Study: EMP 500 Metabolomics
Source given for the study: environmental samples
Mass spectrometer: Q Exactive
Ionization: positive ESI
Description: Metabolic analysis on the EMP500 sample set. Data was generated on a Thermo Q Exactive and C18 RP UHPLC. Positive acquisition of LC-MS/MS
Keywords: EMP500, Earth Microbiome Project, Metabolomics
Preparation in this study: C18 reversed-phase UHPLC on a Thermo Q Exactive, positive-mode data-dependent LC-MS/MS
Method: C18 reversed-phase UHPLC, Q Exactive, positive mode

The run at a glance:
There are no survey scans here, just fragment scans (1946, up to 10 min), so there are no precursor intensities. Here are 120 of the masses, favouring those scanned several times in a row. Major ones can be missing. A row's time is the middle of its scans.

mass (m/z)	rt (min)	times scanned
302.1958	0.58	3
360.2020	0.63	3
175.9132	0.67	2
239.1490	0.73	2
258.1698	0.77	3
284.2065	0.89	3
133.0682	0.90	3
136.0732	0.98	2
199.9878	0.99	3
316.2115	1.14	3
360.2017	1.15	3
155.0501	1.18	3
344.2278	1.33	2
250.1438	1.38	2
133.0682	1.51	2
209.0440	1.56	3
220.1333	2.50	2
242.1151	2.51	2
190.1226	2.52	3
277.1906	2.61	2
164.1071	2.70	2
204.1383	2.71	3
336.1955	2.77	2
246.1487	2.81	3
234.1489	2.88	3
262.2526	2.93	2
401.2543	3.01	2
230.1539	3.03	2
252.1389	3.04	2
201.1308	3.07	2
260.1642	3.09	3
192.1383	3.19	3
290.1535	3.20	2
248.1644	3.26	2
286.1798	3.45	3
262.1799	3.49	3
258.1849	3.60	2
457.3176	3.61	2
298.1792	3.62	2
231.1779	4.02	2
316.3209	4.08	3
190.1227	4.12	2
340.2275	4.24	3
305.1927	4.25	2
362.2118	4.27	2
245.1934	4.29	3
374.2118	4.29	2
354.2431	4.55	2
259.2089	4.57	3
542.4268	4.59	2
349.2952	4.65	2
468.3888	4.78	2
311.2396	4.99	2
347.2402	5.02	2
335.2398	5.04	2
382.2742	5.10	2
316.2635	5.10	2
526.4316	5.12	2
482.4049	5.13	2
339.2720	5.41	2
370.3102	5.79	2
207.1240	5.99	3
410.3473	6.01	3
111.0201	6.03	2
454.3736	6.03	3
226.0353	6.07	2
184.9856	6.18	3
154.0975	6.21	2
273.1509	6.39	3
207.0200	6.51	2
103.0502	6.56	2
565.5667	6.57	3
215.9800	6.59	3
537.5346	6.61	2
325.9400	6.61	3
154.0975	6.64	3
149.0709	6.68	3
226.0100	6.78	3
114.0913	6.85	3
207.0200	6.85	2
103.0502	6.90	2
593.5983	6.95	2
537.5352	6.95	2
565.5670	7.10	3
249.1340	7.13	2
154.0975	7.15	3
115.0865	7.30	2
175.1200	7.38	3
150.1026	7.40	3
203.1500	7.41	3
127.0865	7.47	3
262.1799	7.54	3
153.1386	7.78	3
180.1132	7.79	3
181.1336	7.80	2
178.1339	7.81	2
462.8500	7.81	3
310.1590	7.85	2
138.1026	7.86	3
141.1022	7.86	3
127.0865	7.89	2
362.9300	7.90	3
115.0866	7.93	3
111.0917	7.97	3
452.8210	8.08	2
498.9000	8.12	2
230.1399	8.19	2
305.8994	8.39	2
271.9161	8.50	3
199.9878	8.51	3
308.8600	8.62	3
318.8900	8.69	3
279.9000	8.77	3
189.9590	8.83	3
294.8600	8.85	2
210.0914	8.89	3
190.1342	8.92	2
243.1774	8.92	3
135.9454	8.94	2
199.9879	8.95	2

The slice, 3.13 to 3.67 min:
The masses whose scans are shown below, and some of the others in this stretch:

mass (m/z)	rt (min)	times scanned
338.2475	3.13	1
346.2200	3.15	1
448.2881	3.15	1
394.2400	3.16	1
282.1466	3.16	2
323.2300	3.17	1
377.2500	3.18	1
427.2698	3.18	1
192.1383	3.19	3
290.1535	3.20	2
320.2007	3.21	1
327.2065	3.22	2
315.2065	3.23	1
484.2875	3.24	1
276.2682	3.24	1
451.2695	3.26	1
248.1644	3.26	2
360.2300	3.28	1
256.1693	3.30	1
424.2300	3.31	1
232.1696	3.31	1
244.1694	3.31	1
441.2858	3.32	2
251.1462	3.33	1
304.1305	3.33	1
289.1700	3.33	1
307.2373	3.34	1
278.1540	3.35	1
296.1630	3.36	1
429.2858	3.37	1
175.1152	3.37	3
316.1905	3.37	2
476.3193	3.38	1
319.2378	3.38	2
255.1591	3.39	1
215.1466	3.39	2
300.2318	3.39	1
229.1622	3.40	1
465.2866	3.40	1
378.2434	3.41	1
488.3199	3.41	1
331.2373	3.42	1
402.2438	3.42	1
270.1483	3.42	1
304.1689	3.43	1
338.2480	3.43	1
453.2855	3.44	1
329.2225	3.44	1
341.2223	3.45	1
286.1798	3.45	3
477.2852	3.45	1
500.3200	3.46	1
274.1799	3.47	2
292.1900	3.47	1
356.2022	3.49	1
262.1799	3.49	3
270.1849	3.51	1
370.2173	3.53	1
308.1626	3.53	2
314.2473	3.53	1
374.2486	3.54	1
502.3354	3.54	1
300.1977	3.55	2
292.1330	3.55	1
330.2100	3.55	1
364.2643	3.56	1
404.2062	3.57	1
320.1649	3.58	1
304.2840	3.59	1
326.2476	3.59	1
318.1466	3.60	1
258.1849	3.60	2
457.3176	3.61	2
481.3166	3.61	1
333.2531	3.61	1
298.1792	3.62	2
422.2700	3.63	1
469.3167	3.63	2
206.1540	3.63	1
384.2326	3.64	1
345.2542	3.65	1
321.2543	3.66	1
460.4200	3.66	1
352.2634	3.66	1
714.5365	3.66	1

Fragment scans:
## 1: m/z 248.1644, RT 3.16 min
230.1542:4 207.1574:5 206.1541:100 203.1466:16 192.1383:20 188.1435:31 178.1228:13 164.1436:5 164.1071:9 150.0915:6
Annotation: C15H22NO2+; most likely C15H21NO2 as [M+H]+. No structure assigned.
Fragment ions: 206.1541 C13H20NO+ (loss of C2H2O) | 192.1383 C12H18NO+ (loss of C3H4O) | 188.1435 C13H18N+ (loss of C2H4O2) | 178.1228 C11H16NO+ (loss of C4H6O) | 164.1436 C11H18N+ (loss of C4H4O2) | 164.1071 C10H14NO+ (loss of C5H8O) | 150.0915 C9H12NO+ (loss of C6H10O)

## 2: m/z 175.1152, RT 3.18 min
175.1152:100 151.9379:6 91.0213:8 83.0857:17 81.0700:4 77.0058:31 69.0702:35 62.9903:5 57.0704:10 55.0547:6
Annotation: C9H19OS+; most likely C9H18OS as [M+H]+. No structure assigned.
Fragment ions: 175.1152 C9H19OS+ precursor | 91.0213 C3H7OS+ (loss of C6H12) | 83.0857 C6H11+ (loss of C3H8OS) | 81.0700 C6H9+ | 77.0058 C2H5OS+ (loss of C7H14) | 69.0702 C5H9+ | 62.9903 CH3OS+ | 57.0704 C4H9+ | 55.0547 C4H7+

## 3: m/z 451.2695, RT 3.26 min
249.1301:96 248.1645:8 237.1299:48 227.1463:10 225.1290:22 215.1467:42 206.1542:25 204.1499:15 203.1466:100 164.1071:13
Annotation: Ion formula probably C25H39O7+. This scan alone may not settle the call. Much of the strong signal is not assigned to this ion.

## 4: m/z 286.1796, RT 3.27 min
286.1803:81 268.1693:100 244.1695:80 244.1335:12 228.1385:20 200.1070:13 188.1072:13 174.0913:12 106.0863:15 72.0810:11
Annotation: The ion is C18H24NO2+.
Fragment ions: 286.1803 C18H24NO2+ precursor | 268.1693 C18H22NO+ (loss of H2O) | 244.1695 C16H22NO+ (loss of C2H2O) | 244.1335 C15H18NO2+ (loss of C3H6) | 228.1385 C15H18NO+ (loss of C3H6O) | 200.1070 C13H14NO+ (loss of C5H10O) | 188.1072 C12H14NO+ (loss of C6H10O) | 174.0913 C11H12NO+ | 106.0863 C4H12NO2+ | 72.0810 C4H10N+

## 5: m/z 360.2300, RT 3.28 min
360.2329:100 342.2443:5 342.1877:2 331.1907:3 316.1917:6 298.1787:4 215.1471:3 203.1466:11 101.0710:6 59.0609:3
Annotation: By mass alone: 101.0710 C4H9N2O+, 59.0609 C2H7N2+.

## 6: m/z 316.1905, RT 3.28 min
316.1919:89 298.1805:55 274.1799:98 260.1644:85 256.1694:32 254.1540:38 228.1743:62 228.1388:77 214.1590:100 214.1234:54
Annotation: The ion is C19H26NO3+.
Fragment ions: 316.1919 C19H26NO3+ precursor | 298.1805 C19H24NO2+ (loss of H2O) | 274.1799 C17H24NO2+ (loss of C2H2O) | 260.1644 C16H22NO2+ (loss of C3H4O) | 256.1694 C17H22NO+ (loss of C2H4O2) | 254.1540 C17H20NO+ (loss of C2H6O2) | 228.1743 C16H22N+ (loss of C3H4O3) | 228.1388 C15H18NO+ (loss of C4H8O2) | 214.1590 C15H20N+ | 214.1234 C14H16NO+

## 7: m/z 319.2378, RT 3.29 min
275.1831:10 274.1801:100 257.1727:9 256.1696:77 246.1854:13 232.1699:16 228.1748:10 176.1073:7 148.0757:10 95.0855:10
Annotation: Ion formula probably C19H31N2O2+.
Fragment ions: 274.1801 C17H24NO2+ (loss of C2H7N) | 256.1696 C17H22NO+ | 246.1854 C16H24NO+ (loss of C3H7NO) | 232.1699 C15H22NO+ (loss of C4H9NO) | 228.1748 C16H22N+ (loss of C3H9NO2) | 176.1073 C11H14NO+ | 148.0757 C9H10NO+ | 95.0855 C7H11+

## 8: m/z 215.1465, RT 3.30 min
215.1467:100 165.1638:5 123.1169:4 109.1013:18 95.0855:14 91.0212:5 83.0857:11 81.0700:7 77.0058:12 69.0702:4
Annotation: C12H23OS+; most likely C12H22OS as [M+H]+. No structure assigned.
Fragment ions: 215.1467 C12H23OS+ precursor | 165.1638 C12H21+ (loss of H2OS) | 123.1169 C9H15+ (loss of C3H8OS) | 109.1013 C8H13+ | 95.0855 C7H11+ | 91.0212 C3H7OS+ | 83.0857 C6H11+ | 81.0700 C6H9+ | 77.0058 C2H5OS+ | 69.0702 C5H9+

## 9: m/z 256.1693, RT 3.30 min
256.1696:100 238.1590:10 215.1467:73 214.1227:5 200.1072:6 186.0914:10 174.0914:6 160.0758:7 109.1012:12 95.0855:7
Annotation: The ion is C17H22NO+.

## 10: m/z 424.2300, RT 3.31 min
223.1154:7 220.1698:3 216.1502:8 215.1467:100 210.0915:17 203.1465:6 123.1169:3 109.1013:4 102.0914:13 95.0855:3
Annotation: Ranked ion formulas (unconfirmed): C26H34NO2S+ 0.19.

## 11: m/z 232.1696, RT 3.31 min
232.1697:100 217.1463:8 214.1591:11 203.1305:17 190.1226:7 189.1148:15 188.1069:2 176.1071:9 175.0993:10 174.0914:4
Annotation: The ion is C15H22NO+.
Fragment ions: 232.1697 C15H22NO+ precursor | 217.1463 C14H19NO+• | 214.1591 C15H20N+ (loss of H2O) | 203.1305 C13H17NO+• | 190.1226 C12H16NO+ (loss of C3H6) | 189.1148 C12H15NO+• | 188.1069 C12H14NO+ (loss of C3H8) | 176.1071 C11H14NO+ (loss of C4H8) | 175.0993 C11H13NO+• | 174.0914 C11H12NO+ (loss of C4H10)

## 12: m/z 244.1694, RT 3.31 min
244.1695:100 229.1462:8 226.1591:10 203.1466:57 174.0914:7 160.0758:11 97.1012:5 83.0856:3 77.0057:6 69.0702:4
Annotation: The ion is C16H22NO+.

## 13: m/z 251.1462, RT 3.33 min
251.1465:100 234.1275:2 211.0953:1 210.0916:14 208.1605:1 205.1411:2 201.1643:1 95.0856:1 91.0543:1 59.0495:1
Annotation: Neutral losses: CH2O2 to 205.1411. By mass alone: 95.0856 C7H11+, 91.0543 C7H7+, 59.0495 C3H7O+.

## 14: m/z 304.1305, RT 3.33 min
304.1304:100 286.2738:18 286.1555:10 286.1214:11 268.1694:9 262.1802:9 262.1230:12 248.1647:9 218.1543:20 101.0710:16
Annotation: Ion formula probably C18H19NNaO2+. Another ion of the same compound would help confirm this.

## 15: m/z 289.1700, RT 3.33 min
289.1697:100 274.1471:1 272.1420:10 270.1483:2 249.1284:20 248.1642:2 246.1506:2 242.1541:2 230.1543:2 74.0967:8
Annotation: By mass alone: 74.0967 C4H12N+.

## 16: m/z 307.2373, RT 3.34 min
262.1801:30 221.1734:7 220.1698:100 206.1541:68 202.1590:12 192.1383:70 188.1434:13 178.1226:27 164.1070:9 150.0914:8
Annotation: Ion formula probably C16H32N2NaO2+. Another ion of the same compound would help confirm this.
Fragment ions: 220.1698 C14H22NO+ | 206.1541 C13H20NO+ | 202.1590 C14H20N+ | 188.1434 C13H18N+ | 164.1070 C10H14NO+ | 150.0914 C9H12NO+

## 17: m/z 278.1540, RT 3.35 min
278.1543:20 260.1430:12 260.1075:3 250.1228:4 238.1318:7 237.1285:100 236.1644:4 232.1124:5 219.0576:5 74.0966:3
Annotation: Ion formula probably C19H20NO+.
Fragment ions: 278.1543 C19H20NO+ precursor | 260.1430 C19H18N+ (loss of H2O) | 237.1285 C17H17O+ (loss of C2H3N) | 232.1124 C17H14N+ (loss of C2H6O)

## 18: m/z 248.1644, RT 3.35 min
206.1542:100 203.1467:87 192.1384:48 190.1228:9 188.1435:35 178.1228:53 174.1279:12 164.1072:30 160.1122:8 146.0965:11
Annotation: C15H22NO2+; most likely C15H21NO2 as [M+H]+. No structure assigned.
Fragment ions: 206.1542 C13H20NO+ (loss of C2H2O) | 192.1384 C12H18NO+ (loss of C3H4O) | 190.1228 C12H16NO+ (loss of C3H6O) | 188.1435 C13H18N+ (loss of C2H4O2) | 178.1228 C11H16NO+ (loss of C4H6O) | 174.1279 C12H16N+ (loss of C3H6O2) | 164.1072 C10H14NO+ (loss of C5H8O) | 160.1122 C11H14N+ (loss of C4H8O2) | 146.0965 C10H12N+

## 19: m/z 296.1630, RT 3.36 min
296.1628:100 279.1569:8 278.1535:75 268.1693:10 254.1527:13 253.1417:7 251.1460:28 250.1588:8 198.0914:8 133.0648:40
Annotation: The ion is C17H23NNaO2+. Another ion of the same compound would help confirm this.

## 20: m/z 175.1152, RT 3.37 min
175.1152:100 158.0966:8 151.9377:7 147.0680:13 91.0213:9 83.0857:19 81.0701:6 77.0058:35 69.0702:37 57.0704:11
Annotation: C9H19OS+; most likely C9H18OS as [M+H]+. No structure assigned.
Fragment ions: 175.1152 C9H19OS+ precursor | 91.0213 C3H7OS+ (loss of C6H12) | 83.0857 C6H11+ (loss of C3H8OS) | 81.0701 C6H9+ | 77.0058 C2H5OS+ (loss of C7H14) | 69.0702 C5H9+ | 57.0704 C4H9+

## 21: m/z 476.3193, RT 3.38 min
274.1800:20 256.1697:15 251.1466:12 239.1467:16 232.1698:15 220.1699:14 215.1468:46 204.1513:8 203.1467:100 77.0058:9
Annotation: Ranked ion formulas (unconfirmed): C28H46NO3S+ 0.87. Top candidate: [M+H]+ of C28H45NO3S. Under C28H46NO3S+: assigned ions: 274.1800 C17H24NO2+, 256.1697 C17H22NO+, 251.1466 C15H23OS+, 239.1467 C14H23OS+, 232.1698 C15H22NO+, 220.1699 C14H22NO+, 215.1468 C12H23OS+, 203.1467 C11H23OS+, 77.0058 C2H5OS+.

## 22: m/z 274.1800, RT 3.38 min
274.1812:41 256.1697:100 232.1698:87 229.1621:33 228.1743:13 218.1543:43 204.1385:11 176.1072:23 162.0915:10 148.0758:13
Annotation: The ion is C17H24NO2+.
Fragment ions: 274.1812 C17H24NO2+ precursor | 256.1697 C17H22NO+ (loss of H2O) | 232.1698 C15H22NO+ (loss of C2H2O) | 228.1743 C16H22N+ (loss of CH2O2) | 218.1543 C14H20NO+ (loss of C3H4O) | 204.1385 C13H18NO+ (loss of C4H6O) | 176.1072 C11H14NO+ (loss of C6H10O) | 162.0915 C10H12NO+ | 148.0758 C9H10NO+

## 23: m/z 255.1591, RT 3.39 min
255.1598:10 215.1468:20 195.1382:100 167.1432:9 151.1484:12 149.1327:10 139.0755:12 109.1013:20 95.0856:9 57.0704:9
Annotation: C14H23O4+; most likely C14H22O4 as [M+H]+. No structure assigned.
Fragment ions: 255.1598 C14H23O4+ precursor | 195.1382 C12H19O2+ (loss of C2H4O2) | 167.1432 C11H19O+ (loss of C3H4O3) | 151.1484 C11H19+ | 149.1327 C11H17+ | 139.0755 C8H11O2+ | 109.1013 C8H13+ | 95.0856 C7H11+ | 57.0704 C4H9+

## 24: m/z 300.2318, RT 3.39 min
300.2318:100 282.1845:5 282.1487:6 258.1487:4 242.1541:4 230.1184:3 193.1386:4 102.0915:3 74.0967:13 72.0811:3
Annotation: The ion is C20H30NO+. This scan alone may not settle the call.
Fragment ions: 300.2318 C20H30NO+ precursor | 242.1541 C16H20NO+ (loss of C4H10) | 102.0915 C5H12NO+ | 74.0967 C4H12N+ | 72.0811 C4H10N+

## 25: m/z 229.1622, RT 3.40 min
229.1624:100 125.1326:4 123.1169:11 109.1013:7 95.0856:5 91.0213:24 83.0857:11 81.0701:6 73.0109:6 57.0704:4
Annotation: C13H25OS+; most likely C13H24OS as [M+H]+. No structure assigned.
Fragment ions: 229.1624 C13H25OS+ precursor | 125.1326 C9H17+ | 123.1169 C9H15+ | 109.1013 C8H13+ | 95.0856 C7H11+ | 91.0213 C3H7OS+ | 83.0857 C6H11+ | 81.0701 C6H9+ | 73.0109 C3H5S+ | 57.0704 C4H9+

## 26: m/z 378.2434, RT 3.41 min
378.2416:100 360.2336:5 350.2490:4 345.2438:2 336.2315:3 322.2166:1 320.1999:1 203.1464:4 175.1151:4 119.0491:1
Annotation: Ion formula probably C25H32NO2+. This scan alone may not settle the call.
Fragment ions: 378.2416 C25H32NO2+ precursor | 360.2336 C25H30NO+ (loss of H2O) | 350.2490 C24H32NO+ (loss of CO) | 336.2315 C23H30NO+ (loss of C2H2O) | 322.2166 C22H28NO+ (loss of C3H4O) | 320.1999 C22H26NO+ (loss of C3H6O) | 119.0491 C8H7O+

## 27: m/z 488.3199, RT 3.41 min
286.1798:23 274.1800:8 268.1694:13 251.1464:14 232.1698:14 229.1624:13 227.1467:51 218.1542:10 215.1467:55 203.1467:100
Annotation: Ion formula probably C25H46NO8+. This scan alone may not settle the call. Much of the strong signal is not assigned to this ion.

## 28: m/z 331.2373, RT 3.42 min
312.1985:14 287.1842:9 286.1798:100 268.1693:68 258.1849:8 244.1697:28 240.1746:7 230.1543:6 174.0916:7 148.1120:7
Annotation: Ranked ion formulas (unconfirmed): C20H31N2O2+ 0.29. Neutral losses: C2H7N to 286.1798. By mass alone: 148.1120 C10H14N+.

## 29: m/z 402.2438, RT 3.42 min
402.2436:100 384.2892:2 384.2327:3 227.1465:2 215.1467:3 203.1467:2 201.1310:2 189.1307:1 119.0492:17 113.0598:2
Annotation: Ranked ion formulas (unconfirmed): C19H36N3O4S+ 0.11. Neutral losses: H2O to 384.2327. By mass alone: 113.0598 C6H9O2+.

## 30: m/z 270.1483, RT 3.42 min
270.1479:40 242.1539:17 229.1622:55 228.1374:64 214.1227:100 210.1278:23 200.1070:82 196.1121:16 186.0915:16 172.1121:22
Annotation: C17H20NO2+; most likely C17H19NO2 as [M+H]+. No structure assigned.
Fragment ions: 270.1479 C17H20NO2+ precursor | 242.1539 C16H20NO+ (loss of CO) | 228.1374 C15H18NO+ (loss of C2H2O) | 214.1227 C14H16NO+ (loss of C3H4O) | 210.1278 C15H16N+ (loss of C2H4O2) | 200.1070 C13H14NO+ (loss of C4H6O) | 196.1121 C14H14N+ (loss of C3H6O2) | 186.0915 C12H12NO+ (loss of C5H8O) | 172.1121 C12H14N+ (loss of C5H6O2)
Chance of each structure for C17H21NO3 [M+H-H2O]+: Etodolac, CCc1cccc2c3c([nH]c12)C(CC)(CC(=O)O)OCC3: 0.13 | something else: 0.87

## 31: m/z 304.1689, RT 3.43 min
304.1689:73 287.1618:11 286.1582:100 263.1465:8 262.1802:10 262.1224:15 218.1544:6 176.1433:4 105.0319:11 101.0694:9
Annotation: Ranked ion formulas (unconfirmed): C21H22NO+ 0.85; C13H26N3O3S+ 0.13. Top candidate: [M+H]+ of C21H21NO. Under C21H22NO+: fragments: 286.1582 C21H20N+, 262.1224 C18H16NO+. Neutral losses: H2O to 286.1582, C3H6 to 262.1224.

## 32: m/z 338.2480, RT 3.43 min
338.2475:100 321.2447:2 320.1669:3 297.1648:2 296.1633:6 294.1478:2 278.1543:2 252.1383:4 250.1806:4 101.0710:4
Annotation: The ion is C23H32NO+. This scan alone may not settle the call.

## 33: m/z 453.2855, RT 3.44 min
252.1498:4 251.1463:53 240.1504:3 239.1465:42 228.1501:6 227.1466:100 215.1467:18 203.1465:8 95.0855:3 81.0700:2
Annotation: Ion formula probably C25H41O7+. This scan alone may not settle the call. Much of the strong signal is not assigned to this ion.

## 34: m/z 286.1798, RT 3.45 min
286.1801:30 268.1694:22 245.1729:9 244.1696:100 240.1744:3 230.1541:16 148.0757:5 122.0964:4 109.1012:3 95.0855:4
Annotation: The ion is C18H24NO2+.
Fragment ions: 286.1801 C18H24NO2+ precursor | 268.1694 C18H22NO+ (loss of H2O) | 244.1696 C16H22NO+ (loss of C2H2O) | 230.1541 C15H20NO+ (loss of C3H4O) | 148.0757 C9H10NO+

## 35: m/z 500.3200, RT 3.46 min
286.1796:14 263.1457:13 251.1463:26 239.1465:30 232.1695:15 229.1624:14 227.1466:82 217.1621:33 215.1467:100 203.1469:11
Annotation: Ion formula probably C30H46NO3S+.
Fragment ions: 286.1796 C18H24NO2+ | 263.1457 C16H23OS+ | 251.1463 C15H23OS+ | 239.1465 C14H23OS+ | 232.1695 C15H22NO+ | 229.1624 C13H25OS+ | 227.1466 C13H23OS+ | 217.1621 C12H25OS+ | 215.1467 C12H23OS+ | 203.1469 C11H23OS+

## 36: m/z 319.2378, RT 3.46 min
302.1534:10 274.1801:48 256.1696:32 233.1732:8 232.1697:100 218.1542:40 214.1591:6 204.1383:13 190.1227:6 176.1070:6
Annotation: Ion formula probably C19H31N2O2+.
Fragment ions: 274.1801 C17H24NO2+ (loss of C2H7N) | 256.1696 C17H22NO+ | 232.1697 C15H22NO+ (loss of C4H9NO) | 218.1542 C14H20NO+ | 214.1591 C15H20N+ | 204.1383 C13H18NO+ | 190.1227 C12H16NO+ | 176.1070 C11H14NO+

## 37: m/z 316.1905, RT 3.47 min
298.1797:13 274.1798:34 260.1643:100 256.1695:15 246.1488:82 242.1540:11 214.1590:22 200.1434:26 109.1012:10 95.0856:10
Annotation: C19H26NO3+; most likely C19H25NO3 as [M+H]+. No structure assigned.
Fragment ions: 298.1797 C19H24NO2+ (loss of H2O) | 274.1798 C17H24NO2+ (loss of C2H2O) | 260.1643 C16H22NO2+ (loss of C3H4O) | 256.1695 C17H22NO+ (loss of C2H4O2) | 246.1488 C15H20NO2+ (loss of C4H6O) | 242.1540 C16H20NO+ (loss of C3H6O2) | 214.1590 C15H20N+ | 200.1434 C14H18N+ | 109.1012 C8H13+ | 95.0856 C7H11+

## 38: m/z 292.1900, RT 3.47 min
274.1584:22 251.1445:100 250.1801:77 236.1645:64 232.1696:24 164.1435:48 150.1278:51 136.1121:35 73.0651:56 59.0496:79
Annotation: Ion formula probably C17H26NO3+.
Fragment ions: 250.1801 C15H24NO2+ (loss of C2H2O) | 236.1645 C14H22NO2+ (loss of C3H4O) | 232.1696 C15H22NO+ (loss of C2H4O2) | 164.1435 C11H18N+ | 150.1278 C10H16N+ | 136.1121 C9H14N+ | 73.0651 C4H9O+ | 59.0496 C3H7O+
Chance of each structure for C17H25NO3 [M+H]+: CCCCn1c(C)c(CC(=O)O)c2c1CC(C)(C)CC2=O: 0.13 | something else: 0.87

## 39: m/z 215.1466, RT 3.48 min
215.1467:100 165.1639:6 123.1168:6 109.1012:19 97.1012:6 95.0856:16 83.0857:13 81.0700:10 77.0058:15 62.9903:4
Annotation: C12H23OS+; most likely C12H22OS as [M+H]+. No structure assigned.
Fragment ions: 215.1467 C12H23OS+ precursor | 165.1639 C12H21+ (loss of H2OS) | 123.1168 C9H15+ (loss of C3H8OS) | 109.1012 C8H13+ | 97.1012 C7H13+ | 95.0856 C7H11+ | 83.0857 C6H11+ | 81.0700 C6H9+ | 77.0058 C2H5OS+ | 62.9903 CH3OS+

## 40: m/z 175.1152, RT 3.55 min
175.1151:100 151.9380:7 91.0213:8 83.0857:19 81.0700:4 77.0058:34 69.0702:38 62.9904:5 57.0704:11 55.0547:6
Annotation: C9H19OS+; most likely C9H18OS as [M+H]+. No structure assigned.
Fragment ions: 175.1151 C9H19OS+ precursor | 91.0213 C3H7OS+ (loss of C6H12) | 83.0857 C6H11+ (loss of C3H8OS) | 81.0700 C6H9+ | 77.0058 C2H5OS+ (loss of C7H14) | 69.0702 C5H9+ | 62.9904 CH3OS+ | 57.0704 C4H9+ | 55.0547 C4H7+

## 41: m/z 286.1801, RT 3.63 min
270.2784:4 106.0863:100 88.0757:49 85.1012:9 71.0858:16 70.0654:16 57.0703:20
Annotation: Ion formula probably C18H24NO2+.
Fragment ions: 106.0863 C4H12NO2+ | 88.0757 C4H10NO+ | 85.1012 C6H13+ | 71.0858 C5H11+ | 70.0654 C4H8N+ | 57.0703 C4H9+

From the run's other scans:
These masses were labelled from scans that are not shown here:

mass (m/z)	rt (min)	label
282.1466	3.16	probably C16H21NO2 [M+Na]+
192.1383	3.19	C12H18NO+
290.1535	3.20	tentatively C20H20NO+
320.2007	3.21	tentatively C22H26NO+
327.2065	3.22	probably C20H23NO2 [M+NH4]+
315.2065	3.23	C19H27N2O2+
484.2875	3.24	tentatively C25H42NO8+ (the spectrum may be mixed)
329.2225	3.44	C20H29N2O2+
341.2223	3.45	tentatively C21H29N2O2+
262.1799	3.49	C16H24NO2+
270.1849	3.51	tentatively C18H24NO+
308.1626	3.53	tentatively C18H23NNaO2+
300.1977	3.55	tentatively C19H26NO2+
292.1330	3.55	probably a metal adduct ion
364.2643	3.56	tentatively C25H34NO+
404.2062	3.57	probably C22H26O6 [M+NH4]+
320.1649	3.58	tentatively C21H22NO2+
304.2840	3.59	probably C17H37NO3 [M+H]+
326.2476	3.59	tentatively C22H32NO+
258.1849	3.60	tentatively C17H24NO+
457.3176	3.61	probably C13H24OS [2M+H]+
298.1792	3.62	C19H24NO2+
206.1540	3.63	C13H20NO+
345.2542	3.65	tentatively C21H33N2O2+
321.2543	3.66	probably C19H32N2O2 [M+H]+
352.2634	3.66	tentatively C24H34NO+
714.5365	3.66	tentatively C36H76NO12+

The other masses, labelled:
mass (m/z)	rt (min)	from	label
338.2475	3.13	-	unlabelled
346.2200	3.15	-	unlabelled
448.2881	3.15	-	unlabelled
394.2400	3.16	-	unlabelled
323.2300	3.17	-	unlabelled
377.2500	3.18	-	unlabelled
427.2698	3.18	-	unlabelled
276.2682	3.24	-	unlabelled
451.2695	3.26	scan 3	tentatively C25H39O7+ (the spectrum may be mixed)
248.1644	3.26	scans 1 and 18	probably C15H21NO2 [M+H]+
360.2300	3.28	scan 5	unlabelled
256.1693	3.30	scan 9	probably C17H22NO+
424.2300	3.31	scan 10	unlabelled
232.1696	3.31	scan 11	C15H22NO+
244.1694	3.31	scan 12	probably C16H22NO+
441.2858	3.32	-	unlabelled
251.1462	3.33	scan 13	unlabelled
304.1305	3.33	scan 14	tentatively C18H19NNaO2+
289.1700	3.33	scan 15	unlabelled
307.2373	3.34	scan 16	tentatively C16H32N2NaO2+
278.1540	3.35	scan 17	tentatively C19H20NO+
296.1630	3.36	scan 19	probably C17H23NNaO2+
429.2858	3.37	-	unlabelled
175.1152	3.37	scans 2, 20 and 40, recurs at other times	probably C9H18OS [M+H]+ (perhaps background, or a peak's tail)
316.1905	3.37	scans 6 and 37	probably C19H25NO3 [M+H]+
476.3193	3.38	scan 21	unlabelled
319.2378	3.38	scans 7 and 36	tentatively C19H31N2O2+
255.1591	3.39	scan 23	probably C14H22O4 [M+H]+
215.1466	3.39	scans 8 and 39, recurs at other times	probably C12H22OS [M+H]+ (perhaps background, or a peak's tail)
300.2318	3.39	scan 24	probably C20H30NO+
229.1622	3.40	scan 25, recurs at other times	probably C13H24OS [M+H]+ (perhaps background, or a peak's tail)
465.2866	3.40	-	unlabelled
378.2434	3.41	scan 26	tentatively C25H32NO2+
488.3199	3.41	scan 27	tentatively C25H46NO8+ (the spectrum may be mixed)
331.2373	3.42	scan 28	unlabelled
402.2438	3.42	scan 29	unlabelled
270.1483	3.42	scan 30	probably C17H19NO2 [M+H]+
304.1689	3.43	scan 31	unlabelled
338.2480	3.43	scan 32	probably C23H32NO+
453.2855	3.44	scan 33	tentatively C25H41O7+ (the spectrum may be mixed)
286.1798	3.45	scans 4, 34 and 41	C18H24NO2+
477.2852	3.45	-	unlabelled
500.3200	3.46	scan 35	tentatively C30H46NO3S+
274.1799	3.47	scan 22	C17H24NO2+
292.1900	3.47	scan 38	tentatively C17H26NO3+
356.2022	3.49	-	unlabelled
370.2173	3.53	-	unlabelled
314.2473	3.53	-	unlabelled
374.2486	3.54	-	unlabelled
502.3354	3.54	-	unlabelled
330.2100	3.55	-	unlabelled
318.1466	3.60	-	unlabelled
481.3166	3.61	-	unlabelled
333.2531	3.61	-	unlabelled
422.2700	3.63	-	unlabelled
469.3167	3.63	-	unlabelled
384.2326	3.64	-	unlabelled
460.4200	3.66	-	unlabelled